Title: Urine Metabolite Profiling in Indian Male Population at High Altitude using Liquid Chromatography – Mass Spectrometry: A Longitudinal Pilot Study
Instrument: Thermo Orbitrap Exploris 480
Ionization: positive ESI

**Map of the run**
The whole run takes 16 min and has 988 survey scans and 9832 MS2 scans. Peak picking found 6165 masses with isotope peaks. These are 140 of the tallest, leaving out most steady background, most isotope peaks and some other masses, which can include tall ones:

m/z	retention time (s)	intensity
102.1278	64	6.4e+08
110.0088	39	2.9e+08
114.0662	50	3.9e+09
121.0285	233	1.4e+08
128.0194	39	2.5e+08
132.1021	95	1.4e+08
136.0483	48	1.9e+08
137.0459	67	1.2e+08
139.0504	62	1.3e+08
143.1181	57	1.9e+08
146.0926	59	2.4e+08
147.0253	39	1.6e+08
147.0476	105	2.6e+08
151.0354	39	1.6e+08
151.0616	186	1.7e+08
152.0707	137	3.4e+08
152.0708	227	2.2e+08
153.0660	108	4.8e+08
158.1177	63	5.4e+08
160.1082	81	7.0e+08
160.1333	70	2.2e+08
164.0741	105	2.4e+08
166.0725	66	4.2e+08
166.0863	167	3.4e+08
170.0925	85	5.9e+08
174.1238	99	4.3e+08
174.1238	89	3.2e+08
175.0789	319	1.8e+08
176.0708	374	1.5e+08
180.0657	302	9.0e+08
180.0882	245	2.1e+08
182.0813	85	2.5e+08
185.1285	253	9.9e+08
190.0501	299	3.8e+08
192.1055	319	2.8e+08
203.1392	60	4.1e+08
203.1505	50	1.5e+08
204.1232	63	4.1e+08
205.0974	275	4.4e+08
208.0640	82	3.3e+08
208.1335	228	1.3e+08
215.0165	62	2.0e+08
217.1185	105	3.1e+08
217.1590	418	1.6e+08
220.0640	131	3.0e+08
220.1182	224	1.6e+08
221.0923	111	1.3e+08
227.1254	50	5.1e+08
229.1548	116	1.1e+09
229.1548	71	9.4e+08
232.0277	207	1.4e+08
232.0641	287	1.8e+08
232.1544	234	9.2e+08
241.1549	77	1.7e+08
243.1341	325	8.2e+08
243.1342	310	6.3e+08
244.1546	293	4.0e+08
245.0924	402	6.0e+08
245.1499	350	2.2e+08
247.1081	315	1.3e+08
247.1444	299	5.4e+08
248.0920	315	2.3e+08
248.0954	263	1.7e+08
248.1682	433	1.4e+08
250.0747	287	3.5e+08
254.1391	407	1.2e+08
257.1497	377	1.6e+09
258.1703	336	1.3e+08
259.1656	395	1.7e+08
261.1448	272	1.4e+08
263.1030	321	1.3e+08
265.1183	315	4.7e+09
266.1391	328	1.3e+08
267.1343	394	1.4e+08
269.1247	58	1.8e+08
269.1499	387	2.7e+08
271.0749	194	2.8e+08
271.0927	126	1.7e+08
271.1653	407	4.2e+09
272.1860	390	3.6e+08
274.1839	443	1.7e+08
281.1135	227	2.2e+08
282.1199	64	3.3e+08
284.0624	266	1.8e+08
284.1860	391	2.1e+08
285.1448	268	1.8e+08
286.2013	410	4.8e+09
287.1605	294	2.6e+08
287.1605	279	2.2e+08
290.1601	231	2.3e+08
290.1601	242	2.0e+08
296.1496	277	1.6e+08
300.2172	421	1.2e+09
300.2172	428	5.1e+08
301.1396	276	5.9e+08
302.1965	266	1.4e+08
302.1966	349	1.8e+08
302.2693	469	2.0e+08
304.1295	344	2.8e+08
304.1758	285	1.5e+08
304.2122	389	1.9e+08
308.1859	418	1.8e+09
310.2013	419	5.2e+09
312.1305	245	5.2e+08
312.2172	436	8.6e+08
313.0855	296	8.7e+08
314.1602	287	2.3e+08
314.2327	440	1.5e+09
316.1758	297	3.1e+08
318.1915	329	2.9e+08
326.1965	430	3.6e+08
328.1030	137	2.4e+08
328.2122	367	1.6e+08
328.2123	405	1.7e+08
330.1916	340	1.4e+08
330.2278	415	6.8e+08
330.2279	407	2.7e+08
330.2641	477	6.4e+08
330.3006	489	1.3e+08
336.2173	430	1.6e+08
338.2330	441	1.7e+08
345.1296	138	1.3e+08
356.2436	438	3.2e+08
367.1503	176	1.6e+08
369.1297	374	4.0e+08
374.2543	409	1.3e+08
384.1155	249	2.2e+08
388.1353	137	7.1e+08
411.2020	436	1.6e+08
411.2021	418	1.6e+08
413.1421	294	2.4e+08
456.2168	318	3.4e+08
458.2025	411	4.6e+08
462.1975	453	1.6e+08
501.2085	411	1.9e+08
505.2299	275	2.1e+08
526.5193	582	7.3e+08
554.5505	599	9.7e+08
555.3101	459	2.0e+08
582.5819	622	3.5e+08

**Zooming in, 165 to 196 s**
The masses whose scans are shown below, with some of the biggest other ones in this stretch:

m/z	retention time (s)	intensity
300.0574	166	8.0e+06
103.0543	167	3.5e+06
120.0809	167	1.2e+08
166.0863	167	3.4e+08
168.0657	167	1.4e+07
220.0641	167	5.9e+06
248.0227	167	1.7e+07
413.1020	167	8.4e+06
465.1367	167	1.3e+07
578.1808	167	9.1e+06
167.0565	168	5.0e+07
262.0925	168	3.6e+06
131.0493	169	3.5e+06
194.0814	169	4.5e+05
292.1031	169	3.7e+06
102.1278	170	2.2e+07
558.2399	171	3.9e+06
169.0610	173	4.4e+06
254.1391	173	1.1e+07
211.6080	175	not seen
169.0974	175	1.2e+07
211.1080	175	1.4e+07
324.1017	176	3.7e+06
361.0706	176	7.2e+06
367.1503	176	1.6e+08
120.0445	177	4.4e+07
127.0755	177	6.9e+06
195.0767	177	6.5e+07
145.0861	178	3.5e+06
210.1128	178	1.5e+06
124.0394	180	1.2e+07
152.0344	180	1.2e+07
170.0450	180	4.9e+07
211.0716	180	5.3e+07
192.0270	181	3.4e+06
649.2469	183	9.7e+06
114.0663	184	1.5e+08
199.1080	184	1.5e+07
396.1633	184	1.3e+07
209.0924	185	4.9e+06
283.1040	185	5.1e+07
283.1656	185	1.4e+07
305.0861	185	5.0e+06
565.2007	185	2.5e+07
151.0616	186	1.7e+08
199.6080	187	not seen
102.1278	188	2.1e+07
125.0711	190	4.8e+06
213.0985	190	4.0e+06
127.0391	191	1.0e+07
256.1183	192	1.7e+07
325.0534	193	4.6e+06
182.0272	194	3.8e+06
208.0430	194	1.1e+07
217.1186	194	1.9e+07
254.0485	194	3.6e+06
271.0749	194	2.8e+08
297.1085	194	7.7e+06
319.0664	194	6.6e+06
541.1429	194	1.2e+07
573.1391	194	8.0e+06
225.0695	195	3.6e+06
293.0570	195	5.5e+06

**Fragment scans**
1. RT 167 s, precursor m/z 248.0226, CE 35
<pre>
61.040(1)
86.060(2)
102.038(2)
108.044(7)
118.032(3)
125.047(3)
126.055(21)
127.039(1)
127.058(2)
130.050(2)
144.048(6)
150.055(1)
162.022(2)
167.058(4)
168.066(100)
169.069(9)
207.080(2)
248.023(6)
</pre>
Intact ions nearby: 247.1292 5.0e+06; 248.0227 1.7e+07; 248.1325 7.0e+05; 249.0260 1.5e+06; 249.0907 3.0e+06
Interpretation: Likely formula C8H9NO6S ([M+H]+, ion C8H10NO6S+).

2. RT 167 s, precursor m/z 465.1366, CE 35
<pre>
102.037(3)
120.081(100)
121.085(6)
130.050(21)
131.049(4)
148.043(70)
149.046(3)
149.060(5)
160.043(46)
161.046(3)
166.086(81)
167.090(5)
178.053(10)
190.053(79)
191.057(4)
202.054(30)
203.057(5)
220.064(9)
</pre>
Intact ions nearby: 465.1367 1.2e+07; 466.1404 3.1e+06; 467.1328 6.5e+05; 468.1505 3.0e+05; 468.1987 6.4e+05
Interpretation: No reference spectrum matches. Candidate ion formulas, none certain: C21H26ClN4O4S+, score 0.13. Low-mass fragments fit 166.086 C9H12NO2+, 130.050 C5H8NO3+, 120.081 C8H10N+. Possible markers: 120.081 (phenylalanine immonium).

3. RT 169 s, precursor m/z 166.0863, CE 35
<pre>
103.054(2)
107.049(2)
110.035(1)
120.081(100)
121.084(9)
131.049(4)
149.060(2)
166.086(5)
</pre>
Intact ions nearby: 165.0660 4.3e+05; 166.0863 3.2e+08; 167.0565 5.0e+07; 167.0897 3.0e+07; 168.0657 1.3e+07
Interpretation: Neutral losses: CH2O2 (formic acid (or H2O + CO)) to 120.081. Characteristic ions: 120.081 phenylalanine immonium. Phenylalanine, C9H11NO2, [M+H]+, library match (level 2). SMILES NC(Cc1ccccc1)C(=O)O No standard was run, so an isomer is possible.

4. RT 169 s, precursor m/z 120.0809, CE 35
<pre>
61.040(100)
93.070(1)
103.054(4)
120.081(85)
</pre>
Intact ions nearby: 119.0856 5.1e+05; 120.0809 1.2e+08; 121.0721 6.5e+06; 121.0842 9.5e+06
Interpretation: Comes out with scan 3, which has this ion among its fragments, so it may be a piece broken off in the ion source. Without that clue: The ion is C8H10N+. Possibly formed in the source. Some main peaks are unassigned, so the spectrum may be mixed.

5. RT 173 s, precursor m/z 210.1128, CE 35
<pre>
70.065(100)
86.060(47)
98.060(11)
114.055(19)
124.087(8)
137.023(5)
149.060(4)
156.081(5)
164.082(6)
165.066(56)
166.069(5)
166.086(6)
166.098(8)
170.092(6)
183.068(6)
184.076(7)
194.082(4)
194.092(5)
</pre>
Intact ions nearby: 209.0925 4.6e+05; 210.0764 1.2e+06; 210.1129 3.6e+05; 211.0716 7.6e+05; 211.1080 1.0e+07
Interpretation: Peaks explained: 166.086 C9H12NO2+, 137.023 C7H5O3+, 114.055 C5H8NO2+, 98.060 C5H8NO+, 86.060 C4H8NO+, 70.065 C4H8N+. Best ion formula, uncertain: C11H16NO3+. The spectrum may be mixed.

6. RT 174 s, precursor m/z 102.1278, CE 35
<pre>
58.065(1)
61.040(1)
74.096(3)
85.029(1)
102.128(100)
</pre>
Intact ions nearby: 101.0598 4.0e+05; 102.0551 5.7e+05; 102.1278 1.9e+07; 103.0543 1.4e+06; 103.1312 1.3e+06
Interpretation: Peaks explained: 74.096 C4H12N+, 58.065 C3H8N+. Likely formula C6H15N ([M+H]+, ion C6H16N+).
Possible structures for C6H15N [M+H]+ (probability): 47% Triethylamine, CCN(CC)CC; 15% hexylamine, CCCCCCN; 38% not listed

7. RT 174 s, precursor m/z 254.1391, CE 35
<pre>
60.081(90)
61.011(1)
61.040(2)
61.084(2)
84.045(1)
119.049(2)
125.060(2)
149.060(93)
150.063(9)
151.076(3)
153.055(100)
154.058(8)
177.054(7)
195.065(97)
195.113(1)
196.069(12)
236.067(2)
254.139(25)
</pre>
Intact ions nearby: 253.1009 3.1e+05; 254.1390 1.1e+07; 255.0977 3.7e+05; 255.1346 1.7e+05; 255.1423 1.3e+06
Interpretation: The ion is C13H20NO4+.

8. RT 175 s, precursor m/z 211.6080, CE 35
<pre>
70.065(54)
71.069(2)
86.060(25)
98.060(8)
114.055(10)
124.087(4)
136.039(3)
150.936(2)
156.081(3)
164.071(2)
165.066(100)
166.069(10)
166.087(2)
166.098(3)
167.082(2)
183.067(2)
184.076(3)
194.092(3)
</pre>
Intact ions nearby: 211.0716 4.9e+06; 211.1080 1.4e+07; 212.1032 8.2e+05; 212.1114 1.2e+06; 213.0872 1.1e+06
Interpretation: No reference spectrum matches. No confident formula.

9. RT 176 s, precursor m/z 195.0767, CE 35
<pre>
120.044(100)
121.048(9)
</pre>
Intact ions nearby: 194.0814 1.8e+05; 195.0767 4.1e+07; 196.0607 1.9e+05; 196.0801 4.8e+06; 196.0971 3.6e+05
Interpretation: C9H10N2O3, seen as [M+H]+; assigned to 4-Aminohippuric acid, Nc1ccc(C(=O)NCC(=O)O)cc1.
Possible structures for C9H10N2O3 [M+H]+ (probability): 94% 4-Aminohippuric acid, Nc1ccc(C(=O)NCC(=O)O)cc1; 6% not listed

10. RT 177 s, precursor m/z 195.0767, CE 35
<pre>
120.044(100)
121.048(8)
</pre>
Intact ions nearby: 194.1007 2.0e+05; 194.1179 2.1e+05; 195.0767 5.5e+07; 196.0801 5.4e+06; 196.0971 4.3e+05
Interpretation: C9H10N2O3, seen as [M+H]+; assigned to 4-Aminohippuric acid, Nc1ccc(C(=O)NCC(=O)O)cc1.
Possible structures for C9H10N2O3 [M+H]+ (probability): 94% 4-Aminohippuric acid, Nc1ccc(C(=O)NCC(=O)O)cc1; 6% not listed

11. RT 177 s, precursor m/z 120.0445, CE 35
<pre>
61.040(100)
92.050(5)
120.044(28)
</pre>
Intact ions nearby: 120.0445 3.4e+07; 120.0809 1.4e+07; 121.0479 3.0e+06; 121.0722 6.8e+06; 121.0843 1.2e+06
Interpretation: Elutes with scan 9, which has this ion among its fragments, so it may be a piece formed before the scan. From this scan alone: The ion is C7H6NO+. Possibly formed in the source. Some main peaks are unassigned, so the spectrum may be mixed.

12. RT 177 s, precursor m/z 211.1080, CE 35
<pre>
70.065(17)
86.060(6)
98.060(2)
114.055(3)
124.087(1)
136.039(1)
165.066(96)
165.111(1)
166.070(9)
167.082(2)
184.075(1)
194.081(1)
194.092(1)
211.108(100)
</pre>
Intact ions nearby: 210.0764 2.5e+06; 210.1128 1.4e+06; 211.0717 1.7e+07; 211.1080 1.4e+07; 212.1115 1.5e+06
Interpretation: Likely formula C10H14N2O3 ([M+H]+, ion C10H15N2O3+).
Possible structures for C10H14N2O3 [M+H]+ (probability): 37% Cyclic-Pro-hyp, O=C1C2CC(O)CN2C(=O)C2CCCN12; 5% C=CCC1C(=O)N2CCCC2C(=O)N1O; 58% not listed

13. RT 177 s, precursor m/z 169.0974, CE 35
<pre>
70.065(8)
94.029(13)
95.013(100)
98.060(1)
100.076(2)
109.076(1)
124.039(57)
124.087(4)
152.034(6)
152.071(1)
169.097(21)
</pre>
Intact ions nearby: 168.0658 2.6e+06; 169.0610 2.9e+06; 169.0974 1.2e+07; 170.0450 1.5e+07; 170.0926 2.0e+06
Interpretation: Assigned product ions: 124.039 C6H6NO2+, 95.013 C5H3O2+, 94.029 C5H4NO+, 70.065 C4H8N+. Likely formula C8H12N2O2 ([M+H]+, ion C8H13N2O2+).
Possible structures for C8H12N2O2 [M+H]+ (probability): 44% N-(3-aminopropyl)furan-2-carboxamide, NCCCNC(=O)c1ccco1; 15% Cyclo(-Ala-Pro), CC1N=C(O)C2CCCN2C1=O; 41% not listed

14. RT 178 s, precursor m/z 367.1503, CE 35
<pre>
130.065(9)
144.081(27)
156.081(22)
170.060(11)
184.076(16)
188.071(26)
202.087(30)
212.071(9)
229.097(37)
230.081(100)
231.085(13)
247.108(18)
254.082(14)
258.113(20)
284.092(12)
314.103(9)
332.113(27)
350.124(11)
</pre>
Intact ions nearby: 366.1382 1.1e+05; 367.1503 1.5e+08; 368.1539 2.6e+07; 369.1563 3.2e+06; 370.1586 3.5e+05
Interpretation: Peaks explained: 332.113 C17H18NO6+, 230.081 C13H12NO3+, 229.097 C13H13N2O2+, 202.087 C12H12NO2+. [M+H]+ of C17H22N2O7; probably 1-beta-D-Glucopyranosyl-L-tryptophan, NC(Cc1cn(C2OC(CO)C(O)C(O)C2O)c2ccccc12)C(=O)O or a near isomer.

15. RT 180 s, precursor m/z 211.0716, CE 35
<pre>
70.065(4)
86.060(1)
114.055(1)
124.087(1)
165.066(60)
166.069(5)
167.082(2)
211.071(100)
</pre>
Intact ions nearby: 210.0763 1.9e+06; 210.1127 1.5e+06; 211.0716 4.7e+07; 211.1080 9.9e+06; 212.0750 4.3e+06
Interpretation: Likely formula C9H10N2O4 ([M+H]+, ion C9H11N2O4+).

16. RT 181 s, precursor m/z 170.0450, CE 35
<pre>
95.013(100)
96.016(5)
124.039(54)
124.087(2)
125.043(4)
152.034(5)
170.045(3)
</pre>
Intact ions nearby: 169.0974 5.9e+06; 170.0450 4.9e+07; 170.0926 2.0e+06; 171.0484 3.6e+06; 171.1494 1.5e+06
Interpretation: C7H7NO4, seen as [M+H]+; assigned to N-(2-furoyl)glycine, O=C(O)CNC(=O)c1ccco1.
Possible structures for C7H7NO4 [M+H]+ (probability): 96% N-(2-furoyl)glycine, O=C(O)CNC(=O)c1ccco1; 4% not listed

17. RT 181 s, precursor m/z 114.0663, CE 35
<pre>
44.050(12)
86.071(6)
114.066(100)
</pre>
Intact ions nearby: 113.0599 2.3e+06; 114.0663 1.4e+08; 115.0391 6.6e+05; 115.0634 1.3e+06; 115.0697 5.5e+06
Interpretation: Likely Creatinine, CN1CC(=O)NC1=N (C4H7N3O, [M+H]+).
Possible structures for C4H7N3O [M+H]+ (probability): 85% Creatinine, CN1CC(=O)NC1=N; 15% not listed

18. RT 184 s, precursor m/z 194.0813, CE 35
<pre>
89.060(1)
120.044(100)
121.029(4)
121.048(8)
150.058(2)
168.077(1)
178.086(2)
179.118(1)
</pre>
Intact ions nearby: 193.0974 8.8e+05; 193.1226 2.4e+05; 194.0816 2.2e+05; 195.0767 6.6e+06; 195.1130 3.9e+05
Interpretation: Likely formula C10H11NO3 ([M+H]+, ion C10H12NO3+).
Possible structures for C10H11NO3 [M+H]+ (probability): 33% Methyl 2-Acetamidobenzoate, COC(=O)c1ccccc1NC(C)=O; 67% not listed

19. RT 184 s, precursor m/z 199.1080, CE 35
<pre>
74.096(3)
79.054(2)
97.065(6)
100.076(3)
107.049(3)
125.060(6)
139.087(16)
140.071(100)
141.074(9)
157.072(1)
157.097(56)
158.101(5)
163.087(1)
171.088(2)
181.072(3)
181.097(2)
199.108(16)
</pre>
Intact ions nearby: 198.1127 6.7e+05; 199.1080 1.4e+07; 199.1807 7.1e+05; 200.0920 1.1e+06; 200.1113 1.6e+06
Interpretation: Likely formula C9H14N2O3 ([M+H]+, ion C9H15N2O3+).

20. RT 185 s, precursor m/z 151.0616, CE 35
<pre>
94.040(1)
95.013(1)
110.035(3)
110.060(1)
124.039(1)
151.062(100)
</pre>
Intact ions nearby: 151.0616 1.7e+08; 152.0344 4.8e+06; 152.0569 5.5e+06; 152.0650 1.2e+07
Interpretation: Best ion formula, uncertain: C6H7N4O+.

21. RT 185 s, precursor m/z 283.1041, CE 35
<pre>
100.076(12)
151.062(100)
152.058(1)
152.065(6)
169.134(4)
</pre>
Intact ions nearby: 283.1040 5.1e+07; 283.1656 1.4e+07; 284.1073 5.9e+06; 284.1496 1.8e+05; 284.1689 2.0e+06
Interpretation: Fragment formulas: 151.062 C6H7N4O+, 100.076 C5H10NO+. Likely formula C11H14N4O5 ([M+H]+, ion C11H15N4O5+).

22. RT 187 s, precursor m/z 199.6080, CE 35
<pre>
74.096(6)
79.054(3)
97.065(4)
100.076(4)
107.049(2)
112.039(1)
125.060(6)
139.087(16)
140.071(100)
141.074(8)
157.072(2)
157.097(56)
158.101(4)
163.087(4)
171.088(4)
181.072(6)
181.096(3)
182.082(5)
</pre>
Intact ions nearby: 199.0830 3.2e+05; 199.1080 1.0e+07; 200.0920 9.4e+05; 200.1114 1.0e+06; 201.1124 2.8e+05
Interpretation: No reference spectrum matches. No confident formula.

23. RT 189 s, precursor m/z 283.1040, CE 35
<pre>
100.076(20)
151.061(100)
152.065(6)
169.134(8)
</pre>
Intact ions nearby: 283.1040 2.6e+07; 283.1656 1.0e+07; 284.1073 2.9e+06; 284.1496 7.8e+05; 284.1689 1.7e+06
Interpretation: Likely formula C11H14N4O5 ([M+H]+, ion C11H15N4O5+).

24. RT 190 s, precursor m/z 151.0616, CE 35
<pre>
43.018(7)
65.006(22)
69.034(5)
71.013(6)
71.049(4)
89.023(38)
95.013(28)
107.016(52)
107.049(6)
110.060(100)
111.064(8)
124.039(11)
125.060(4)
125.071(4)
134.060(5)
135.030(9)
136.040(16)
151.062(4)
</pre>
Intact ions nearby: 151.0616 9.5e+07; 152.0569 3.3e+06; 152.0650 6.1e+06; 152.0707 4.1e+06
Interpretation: Best ion formula, uncertain: C6H7N4O+. This scan alone may not settle the call.

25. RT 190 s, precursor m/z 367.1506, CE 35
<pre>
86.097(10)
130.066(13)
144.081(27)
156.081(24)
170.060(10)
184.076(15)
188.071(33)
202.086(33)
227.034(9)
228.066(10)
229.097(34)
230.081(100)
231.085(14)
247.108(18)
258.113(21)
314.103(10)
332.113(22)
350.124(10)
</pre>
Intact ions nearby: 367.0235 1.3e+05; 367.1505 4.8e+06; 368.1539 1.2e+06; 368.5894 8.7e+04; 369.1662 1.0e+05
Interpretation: [M+H]+ of C17H22N2O7; probably 1-beta-D-Glucopyranosyl-L-tryptophan, NC(Cc1cn(C2OC(CO)C(O)C(O)C2O)c2ccccc12)C(=O)O or a near isomer.

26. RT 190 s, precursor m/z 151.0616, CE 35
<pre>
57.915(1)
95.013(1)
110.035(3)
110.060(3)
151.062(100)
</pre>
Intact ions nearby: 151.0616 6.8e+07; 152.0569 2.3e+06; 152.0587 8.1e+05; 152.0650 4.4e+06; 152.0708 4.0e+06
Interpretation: The ion is C6H7N4O+. This scan alone may not settle the call.

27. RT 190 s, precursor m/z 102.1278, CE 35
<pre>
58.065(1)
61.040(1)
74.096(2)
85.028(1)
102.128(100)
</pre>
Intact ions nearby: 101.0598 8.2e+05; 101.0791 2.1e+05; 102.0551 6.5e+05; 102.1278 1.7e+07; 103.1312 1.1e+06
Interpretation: Assigned ions: 74.096 C4H12N+, 58.065 C3H8N+. Likely formula C6H15N ([M+H]+, ion C6H16N+).
Possible structures for C6H15N [M+H]+ (probability): 49% Triethylamine, CCN(CC)CC; 16% hexylamine, CCCCCCN; 35% not listed

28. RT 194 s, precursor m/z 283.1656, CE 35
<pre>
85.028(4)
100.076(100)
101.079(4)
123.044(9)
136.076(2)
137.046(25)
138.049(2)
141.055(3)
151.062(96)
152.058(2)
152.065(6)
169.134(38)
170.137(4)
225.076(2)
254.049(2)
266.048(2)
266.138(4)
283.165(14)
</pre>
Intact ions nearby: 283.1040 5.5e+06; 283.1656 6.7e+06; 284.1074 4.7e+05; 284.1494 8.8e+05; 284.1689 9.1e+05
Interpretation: The ion is C14H23N2O4+. This scan alone may not settle the call.

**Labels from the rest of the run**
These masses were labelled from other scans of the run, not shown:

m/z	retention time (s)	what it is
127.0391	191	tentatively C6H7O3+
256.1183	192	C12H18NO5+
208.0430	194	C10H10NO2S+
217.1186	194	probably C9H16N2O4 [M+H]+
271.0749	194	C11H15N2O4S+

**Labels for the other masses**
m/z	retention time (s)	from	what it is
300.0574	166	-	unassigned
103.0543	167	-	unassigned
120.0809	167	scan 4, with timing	C8H10N+, probably an in-source fragment of the molecule that gives 166.0863 (putatively Phenylalanine)
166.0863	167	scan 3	putatively Phenylalanine, C9H11NO2 [M+H]+
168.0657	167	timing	probably an in-source fragment of the molecule that gives 248.0227 (C8H9NO6S)
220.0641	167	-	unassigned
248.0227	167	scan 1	probably C8H9NO6S [M+H]+
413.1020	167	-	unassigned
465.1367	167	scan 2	unassigned
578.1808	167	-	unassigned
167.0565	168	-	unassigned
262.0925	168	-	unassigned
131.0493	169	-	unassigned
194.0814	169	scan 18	probably C10H11NO3 [M+H]+
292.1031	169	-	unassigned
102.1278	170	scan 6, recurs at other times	probably C6H15N [M+H]+ (perhaps background, or a peak's tail)
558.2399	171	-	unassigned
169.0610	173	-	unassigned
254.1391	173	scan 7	C13H20NO4+
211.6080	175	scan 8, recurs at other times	unassigned (perhaps background, or a peak's tail)
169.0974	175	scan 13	probably C8H12N2O2 [M+H]+
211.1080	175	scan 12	probably C10H14N2O3 [M+H]+
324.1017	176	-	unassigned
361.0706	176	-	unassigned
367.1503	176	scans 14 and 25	likely 1-beta-D-Glucopyranosyl-L-tryptophan or an isomer, C17H22N2O7 [M+H]+
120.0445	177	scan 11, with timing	C7H6NO+, probably an in-source fragment of the molecule that gives 195.0767 (4-Aminohippuric acid)
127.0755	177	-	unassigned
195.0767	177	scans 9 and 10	4-Aminohippuric acid, C9H10N2O3 [M+H]+
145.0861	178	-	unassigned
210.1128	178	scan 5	tentatively C11H16NO3+ (the spectrum may be mixed)
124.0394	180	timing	probably an in-source fragment of the molecule that gives 170.0450 (N-(2-furoyl)glycine)
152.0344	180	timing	probably [M+H-H2O]+ of the molecule that gives 170.0450 (N-(2-furoyl)glycine)
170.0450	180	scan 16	N-(2-furoyl)glycine, C7H7NO4 [M+H]+
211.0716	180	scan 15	probably C9H10N2O4 [M+H]+
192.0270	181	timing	probably [M+Na]+ of the molecule that gives 170.0450 (N-(2-furoyl)glycine)
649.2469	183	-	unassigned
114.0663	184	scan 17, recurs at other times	likely Creatinine, C4H7N3O [M+H]+ (perhaps background, or a peak's tail)
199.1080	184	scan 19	probably C9H14N2O3 [M+H]+
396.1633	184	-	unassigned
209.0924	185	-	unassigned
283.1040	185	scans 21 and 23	probably C11H14N4O5 [M+H]+
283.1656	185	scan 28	probably C14H23N2O4+
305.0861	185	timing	probably [M+Na]+ of the molecule that gives 283.1040 (C11H14N4O5)
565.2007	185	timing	probably [2M+H]+ of the molecule that gives 283.1040 (C11H14N4O5)
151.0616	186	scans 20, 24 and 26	tentatively C6H7N4O+
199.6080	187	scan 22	unassigned
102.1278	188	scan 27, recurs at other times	probably C6H15N [M+H]+ (perhaps background, or a peak's tail)
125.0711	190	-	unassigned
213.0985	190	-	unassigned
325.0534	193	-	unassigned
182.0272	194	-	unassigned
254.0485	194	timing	probably [M+H-NH3]+ of the molecule that gives 271.0749 (C11H14N2O4S)
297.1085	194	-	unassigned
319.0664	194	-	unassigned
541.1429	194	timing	probably [2M+H]+ of the molecule that gives 271.0749 (C11H14N2O4S)
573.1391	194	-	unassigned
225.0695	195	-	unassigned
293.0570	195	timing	probably [M+Na]+ of the molecule that gives 271.0749 (C11H14N2O4S)

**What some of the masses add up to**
- At 167 s, 2 masses probably come from one molecule, putatively Phenylalanine (C9H11NO2): 166.0863 [M+H]+ and 120.0809 fragment.
- At 167 s, 2 masses probably come from one molecule, C8H9NO6S: 248.0227 [M+H]+ and 168.0657 fragment.
- At 177 s, 2 masses probably come from one molecule, 4-Aminohippuric acid (C9H10N2O3): 195.0767 [M+H]+ and 120.0445 fragment.
- At 180 s, 4 masses probably come from one molecule, N-(2-furoyl)glycine (C7H7NO4): 170.0450 [M+H]+, 192.0270 [M+Na]+, 152.0344 [M+H-H2O]+ and 124.0394 fragment.
- At 185 s, 3 masses probably come from one molecule, C11H14N4O5: 283.1040 [M+H]+, 305.0861 [M+Na]+ and 565.2007 [2M+H]+.
- At 194 s, 4 masses probably come from one molecule, C11H14N2O4S: 271.0749 [M+H]+, 293.0570 [M+Na]+, 541.1429 [2M+H]+ and 254.0485 [M+H-NH3]+.